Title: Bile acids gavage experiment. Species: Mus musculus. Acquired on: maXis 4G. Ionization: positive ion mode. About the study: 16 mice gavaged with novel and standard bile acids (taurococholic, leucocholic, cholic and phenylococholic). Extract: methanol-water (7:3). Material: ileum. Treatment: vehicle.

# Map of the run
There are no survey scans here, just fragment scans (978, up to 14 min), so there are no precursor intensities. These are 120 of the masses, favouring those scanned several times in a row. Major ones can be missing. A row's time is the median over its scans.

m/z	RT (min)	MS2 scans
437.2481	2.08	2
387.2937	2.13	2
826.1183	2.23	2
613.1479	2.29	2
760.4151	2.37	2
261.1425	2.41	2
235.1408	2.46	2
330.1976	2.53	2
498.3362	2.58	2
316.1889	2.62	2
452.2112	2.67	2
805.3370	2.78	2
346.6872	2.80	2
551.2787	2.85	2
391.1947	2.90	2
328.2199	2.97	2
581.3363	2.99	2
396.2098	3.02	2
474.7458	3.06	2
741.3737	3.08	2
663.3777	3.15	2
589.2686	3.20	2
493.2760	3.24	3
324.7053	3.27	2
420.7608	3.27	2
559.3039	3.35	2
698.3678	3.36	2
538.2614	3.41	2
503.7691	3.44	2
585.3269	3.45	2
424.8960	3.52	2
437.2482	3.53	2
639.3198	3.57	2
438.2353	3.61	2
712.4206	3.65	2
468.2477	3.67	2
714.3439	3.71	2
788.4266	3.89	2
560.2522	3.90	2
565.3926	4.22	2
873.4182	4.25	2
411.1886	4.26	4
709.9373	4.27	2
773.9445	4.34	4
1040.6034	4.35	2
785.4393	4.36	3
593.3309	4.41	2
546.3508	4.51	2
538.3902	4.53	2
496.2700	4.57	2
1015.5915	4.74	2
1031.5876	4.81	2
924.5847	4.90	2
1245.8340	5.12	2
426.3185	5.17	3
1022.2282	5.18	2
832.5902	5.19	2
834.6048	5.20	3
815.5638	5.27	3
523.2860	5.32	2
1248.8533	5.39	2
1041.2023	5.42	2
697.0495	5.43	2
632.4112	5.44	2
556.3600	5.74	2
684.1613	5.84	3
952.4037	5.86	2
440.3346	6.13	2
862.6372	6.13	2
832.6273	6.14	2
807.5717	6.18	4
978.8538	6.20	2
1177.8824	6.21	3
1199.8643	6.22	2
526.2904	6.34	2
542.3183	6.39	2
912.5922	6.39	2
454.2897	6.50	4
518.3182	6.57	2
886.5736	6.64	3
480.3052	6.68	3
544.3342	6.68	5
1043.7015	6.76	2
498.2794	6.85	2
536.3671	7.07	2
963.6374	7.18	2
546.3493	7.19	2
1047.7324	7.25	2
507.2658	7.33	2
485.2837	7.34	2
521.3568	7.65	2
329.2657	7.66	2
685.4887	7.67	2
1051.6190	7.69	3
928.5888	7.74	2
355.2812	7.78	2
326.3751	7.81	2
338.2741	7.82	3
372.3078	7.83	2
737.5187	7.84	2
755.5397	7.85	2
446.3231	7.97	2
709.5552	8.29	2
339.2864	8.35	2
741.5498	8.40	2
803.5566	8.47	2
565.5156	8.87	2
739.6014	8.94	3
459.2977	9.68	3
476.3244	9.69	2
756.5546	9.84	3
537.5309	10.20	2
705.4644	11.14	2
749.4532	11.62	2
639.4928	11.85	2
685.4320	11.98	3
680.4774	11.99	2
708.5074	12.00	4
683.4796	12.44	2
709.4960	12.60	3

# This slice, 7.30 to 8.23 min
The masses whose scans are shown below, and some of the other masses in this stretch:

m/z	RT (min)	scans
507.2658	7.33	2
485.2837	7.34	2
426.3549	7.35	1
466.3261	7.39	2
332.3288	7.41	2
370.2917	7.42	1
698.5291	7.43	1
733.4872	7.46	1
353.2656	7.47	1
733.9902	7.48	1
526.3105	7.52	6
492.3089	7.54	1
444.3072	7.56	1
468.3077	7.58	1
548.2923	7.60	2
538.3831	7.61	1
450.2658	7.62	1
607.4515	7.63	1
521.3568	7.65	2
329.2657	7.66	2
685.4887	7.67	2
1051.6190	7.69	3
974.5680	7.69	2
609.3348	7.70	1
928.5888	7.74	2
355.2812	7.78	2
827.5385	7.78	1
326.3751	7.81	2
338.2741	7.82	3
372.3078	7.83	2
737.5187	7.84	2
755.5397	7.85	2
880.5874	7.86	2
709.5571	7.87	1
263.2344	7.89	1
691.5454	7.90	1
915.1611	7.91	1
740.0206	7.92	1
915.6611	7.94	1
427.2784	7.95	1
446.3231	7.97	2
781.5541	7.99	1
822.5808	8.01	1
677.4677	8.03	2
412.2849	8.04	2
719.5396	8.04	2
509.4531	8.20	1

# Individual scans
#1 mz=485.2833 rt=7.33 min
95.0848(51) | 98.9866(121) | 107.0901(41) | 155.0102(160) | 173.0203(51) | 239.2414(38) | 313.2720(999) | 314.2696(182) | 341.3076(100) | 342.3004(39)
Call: Small ions: 95.0848 C7H11+. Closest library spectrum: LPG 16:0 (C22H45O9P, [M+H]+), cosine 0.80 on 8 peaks; too weak to name it.

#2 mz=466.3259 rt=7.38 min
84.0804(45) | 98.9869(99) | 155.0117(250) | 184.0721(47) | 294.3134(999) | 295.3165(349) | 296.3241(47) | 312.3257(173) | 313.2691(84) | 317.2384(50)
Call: Best ion formula, uncertain: C23H49NO6P+. Another ion of the same compound would help confirm this.

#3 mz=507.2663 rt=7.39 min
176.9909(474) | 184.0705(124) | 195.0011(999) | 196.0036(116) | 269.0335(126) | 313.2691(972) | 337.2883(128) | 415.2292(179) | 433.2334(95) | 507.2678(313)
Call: Composition C22H45NaO9P+; not identified further. Another ion of the same compound would help confirm this.

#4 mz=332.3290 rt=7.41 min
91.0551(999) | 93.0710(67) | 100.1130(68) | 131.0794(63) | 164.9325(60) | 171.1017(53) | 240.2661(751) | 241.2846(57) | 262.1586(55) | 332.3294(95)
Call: Tentatively Benzyl-dimethyl-tetradecylammonium, CCCCCCCCCCCCCC[N+](C)(C)Cc1ccccc1 or a related isomer (C23H42N, [M]+).
Assigned peaks:
91.0551 C7H7+
100.1130 C6H14N+
332.3294 C23H42N+ (precursor)

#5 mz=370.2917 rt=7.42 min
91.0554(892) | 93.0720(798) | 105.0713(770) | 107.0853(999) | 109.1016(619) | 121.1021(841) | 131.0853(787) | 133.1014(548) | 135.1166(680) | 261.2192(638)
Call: A weak lead: MG 18:3, C21H36O4, [M+NH4]+.

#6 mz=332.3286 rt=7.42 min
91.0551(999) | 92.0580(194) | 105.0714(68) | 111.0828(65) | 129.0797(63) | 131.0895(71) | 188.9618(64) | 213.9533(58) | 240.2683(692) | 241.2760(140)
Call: Tentatively Benzyl-dimethyl-tetradecylammonium, CCCCCCCCCCCCCC[N+](C)(C)Cc1ccccc1 or a related isomer (C23H42N, [M]+). Class: Benzene and substituted derivatives. A better scan would help confirm this.
Assigned peaks:
91.0551 C7H7+
240.2683 C16H34N+ (loss of C7H8)

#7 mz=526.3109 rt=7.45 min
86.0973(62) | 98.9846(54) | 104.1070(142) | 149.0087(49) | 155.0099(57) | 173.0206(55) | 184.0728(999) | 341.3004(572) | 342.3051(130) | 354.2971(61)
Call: A weak lead: LPS 18:0, C24H48NO9P, [M+H]+.
Assigned peaks:
86.0973 C5H12N+
98.9846 H4O4P+
104.1070 C5H14NO+
149.0087 C4H5O6+
155.0099 C3H8O5P+
173.0206 C3H10O6P+
184.0728 C5H15NO4P+

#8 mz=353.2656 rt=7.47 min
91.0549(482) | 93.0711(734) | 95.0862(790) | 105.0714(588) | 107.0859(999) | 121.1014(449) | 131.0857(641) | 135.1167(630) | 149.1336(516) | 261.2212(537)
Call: Elutes with scan 5, and the two masses fit one molecule, C21H36O4, as [M+NH4]+ there and [M+H]+ here. The ion is then C21H37O4+.
Assigned peaks:
91.0549 C7H7+
95.0862 C7H11+
107.0859 C8H11+
121.1014 C9H13+
131.0857 C10H11+
135.1167 C10H15+
261.2212 C18H29O+ (loss of C3H8O3)

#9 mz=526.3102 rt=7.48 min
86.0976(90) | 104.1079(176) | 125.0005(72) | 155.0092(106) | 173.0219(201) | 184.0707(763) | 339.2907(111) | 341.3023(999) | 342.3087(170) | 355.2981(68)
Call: Best ion formula, uncertain: C24H49NO9P+. Another ion of the same compound would help confirm this.

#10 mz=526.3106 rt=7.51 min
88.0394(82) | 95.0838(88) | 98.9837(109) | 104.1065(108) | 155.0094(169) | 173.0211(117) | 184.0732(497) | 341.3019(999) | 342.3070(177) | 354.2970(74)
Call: Best ion formula, uncertain: C24H49NO9P+. Another ion of the same compound would help confirm this.

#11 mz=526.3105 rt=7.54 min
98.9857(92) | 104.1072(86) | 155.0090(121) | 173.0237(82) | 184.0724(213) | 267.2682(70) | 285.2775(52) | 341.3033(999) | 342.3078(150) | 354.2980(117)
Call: A weak lead: LPS 18:0, C24H48NO9P, [M+H]+.
Assigned peaks:
104.1072 C5H14NO+
184.0724 C5H15NO4P+
267.2682 C18H35O+
285.2775 C18H37O2+
341.3033 C21H41O3+ (loss of C3H8NO6P)

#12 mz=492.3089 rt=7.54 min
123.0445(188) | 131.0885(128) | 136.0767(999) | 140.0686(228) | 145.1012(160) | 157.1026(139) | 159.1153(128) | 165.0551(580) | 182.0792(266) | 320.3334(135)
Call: Small ions: 145.1012 C11H13+, 136.0767 C8H10NO+, 123.0445 C7H7O2+. Possible markers: 136.0767 (tyrosine immonium).

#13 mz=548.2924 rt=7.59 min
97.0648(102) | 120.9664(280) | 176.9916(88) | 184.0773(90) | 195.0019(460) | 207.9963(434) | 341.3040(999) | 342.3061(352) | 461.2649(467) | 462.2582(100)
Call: Elutes with scan 7, and together they fit one molecule, C24H48NO9P, as [M+H]+ there and [M+Na]+ here. A weak lead: LPS 18:0, C24H48NO9P, [M+Na]+.
Assigned peaks:
97.0648 C6H9O+
176.9916 C3H7NaO5P+
195.0019 C3H9NaO6P+
341.3040 C21H41O3+
462.2582 C20H42NNaO7P+ (loss of C4H6O2)

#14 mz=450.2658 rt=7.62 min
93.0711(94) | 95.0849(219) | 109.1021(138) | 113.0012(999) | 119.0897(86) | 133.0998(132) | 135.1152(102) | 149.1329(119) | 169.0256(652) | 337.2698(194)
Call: Small ions: 149.1329 C11H17+, 109.1021 C8H13+, 95.0849 C7H11+.

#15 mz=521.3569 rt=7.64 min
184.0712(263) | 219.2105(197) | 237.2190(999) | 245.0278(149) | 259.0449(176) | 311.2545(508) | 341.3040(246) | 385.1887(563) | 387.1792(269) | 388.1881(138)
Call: Best ion formula, uncertain: C32H50NaO4+.

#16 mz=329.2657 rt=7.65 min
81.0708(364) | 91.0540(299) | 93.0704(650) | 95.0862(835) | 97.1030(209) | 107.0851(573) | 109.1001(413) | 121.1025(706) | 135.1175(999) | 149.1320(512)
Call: Composition C19H37O4+; not identified further.
Assigned peaks:
81.0708 C6H9+
91.0540 C7H7+
93.0704 C7H9+
95.0862 C7H11+
107.0851 C8H11+
135.1175 C10H15+
149.1320 C11H17+

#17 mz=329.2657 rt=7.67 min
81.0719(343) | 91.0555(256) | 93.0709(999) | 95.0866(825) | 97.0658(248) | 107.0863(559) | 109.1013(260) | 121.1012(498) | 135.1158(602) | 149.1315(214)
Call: Composition C19H37O4+; not identified further.

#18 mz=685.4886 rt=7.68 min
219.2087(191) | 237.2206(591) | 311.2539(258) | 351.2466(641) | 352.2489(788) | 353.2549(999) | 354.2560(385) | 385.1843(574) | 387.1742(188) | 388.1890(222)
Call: No annotation.

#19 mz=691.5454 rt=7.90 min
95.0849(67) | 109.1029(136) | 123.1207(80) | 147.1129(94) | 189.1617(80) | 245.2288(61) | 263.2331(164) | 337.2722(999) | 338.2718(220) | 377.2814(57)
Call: Best ion formula, uncertain: C42H75O7+.
Assigned peaks:
95.0849 C7H11+
337.2722 C21H37O3+

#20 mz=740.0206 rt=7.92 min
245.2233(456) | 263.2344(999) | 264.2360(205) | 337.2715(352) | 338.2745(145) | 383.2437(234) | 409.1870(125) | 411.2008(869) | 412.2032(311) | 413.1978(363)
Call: No annotation.

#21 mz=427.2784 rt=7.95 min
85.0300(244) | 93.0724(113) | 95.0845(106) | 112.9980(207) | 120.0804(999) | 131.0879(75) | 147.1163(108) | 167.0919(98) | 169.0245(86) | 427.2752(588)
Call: Small ions: 147.1163 C11H15+, 120.0804 C8H10N+. Possible markers: 120.0804 (phenylalanine immonium).

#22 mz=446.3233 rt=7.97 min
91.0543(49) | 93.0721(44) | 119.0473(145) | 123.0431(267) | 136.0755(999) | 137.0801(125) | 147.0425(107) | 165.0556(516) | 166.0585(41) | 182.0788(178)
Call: Composition C27H44NO4+; not identified further. A better scan would help confirm this.
Assigned peaks:
91.0543 C7H7+
123.0431 C7H7O2+
136.0755 C8H10NO+
165.0556 C9H9O3+

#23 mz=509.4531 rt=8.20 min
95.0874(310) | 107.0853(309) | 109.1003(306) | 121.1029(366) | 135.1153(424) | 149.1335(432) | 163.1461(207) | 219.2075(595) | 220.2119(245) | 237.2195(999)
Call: Small ions: 107.0853 C8H11+.

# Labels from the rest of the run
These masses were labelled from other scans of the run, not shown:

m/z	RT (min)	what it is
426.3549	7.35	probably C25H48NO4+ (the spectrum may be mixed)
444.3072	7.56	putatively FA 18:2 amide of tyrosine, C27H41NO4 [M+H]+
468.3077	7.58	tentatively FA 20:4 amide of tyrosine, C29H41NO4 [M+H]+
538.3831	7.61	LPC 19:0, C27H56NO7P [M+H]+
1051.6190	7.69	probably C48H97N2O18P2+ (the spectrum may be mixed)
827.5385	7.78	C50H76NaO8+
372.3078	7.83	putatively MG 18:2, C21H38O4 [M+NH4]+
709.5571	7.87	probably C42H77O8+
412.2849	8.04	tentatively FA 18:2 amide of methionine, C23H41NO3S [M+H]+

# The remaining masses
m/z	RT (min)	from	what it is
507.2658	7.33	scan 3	probably C22H45NaO9P+
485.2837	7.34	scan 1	unknown
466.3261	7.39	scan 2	tentatively C23H49NO6P+
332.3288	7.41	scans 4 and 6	tentatively Benzyl-dimethyl-tetradecylammonium or an isomer, C23H42N [M]+, usually a lab contaminant
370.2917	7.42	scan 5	tentatively MG 18:3, C21H36O4 [M+NH4]+
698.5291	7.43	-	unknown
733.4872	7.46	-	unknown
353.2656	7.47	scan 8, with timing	probably [M+H]+ of the molecule that gives 370.2917 (tentatively MG 18:3)
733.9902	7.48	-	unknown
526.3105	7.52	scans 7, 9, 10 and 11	tentatively LPS 18:0, C24H48NO9P [M+H]+
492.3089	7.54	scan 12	unknown
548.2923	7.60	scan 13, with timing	probably [M+Na]+ of the molecule that gives 526.3105 (tentatively LPS 18:0)
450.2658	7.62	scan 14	unknown
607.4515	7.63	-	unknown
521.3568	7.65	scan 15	tentatively C32H50NaO4+
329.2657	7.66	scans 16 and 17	C19H37O4+
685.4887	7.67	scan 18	unknown
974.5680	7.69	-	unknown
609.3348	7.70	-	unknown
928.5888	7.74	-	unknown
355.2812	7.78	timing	probably [M+H]+ of the molecule that gives 372.3078 (putatively MG 18:2)
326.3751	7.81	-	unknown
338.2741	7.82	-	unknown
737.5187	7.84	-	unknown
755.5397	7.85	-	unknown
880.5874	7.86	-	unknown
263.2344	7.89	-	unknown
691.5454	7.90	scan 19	tentatively C42H75O7+
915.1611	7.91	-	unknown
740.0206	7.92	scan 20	unknown
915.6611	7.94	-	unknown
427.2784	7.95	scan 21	unknown
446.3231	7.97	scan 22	probably C27H44NO4+
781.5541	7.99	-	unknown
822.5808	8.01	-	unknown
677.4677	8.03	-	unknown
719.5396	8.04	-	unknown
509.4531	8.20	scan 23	unknown

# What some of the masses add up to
- At 7.42 min, 2 masses probably come from one molecule, tentatively MG 18:3 (C21H36O4): 370.2917 [M+NH4]+ and 353.2656 [M+H]+.
- At 7.52 min, 2 masses probably come from one molecule, tentatively LPS 18:0 (C24H48NO9P): 526.3105 [M+H]+ and 548.2923 [M+Na]+.
- At 7.83 min, 2 masses probably come from one molecule, putatively MG 18:2 (C21H38O4): 372.3078 [M+NH4]+ and 355.2812 [M+H]+.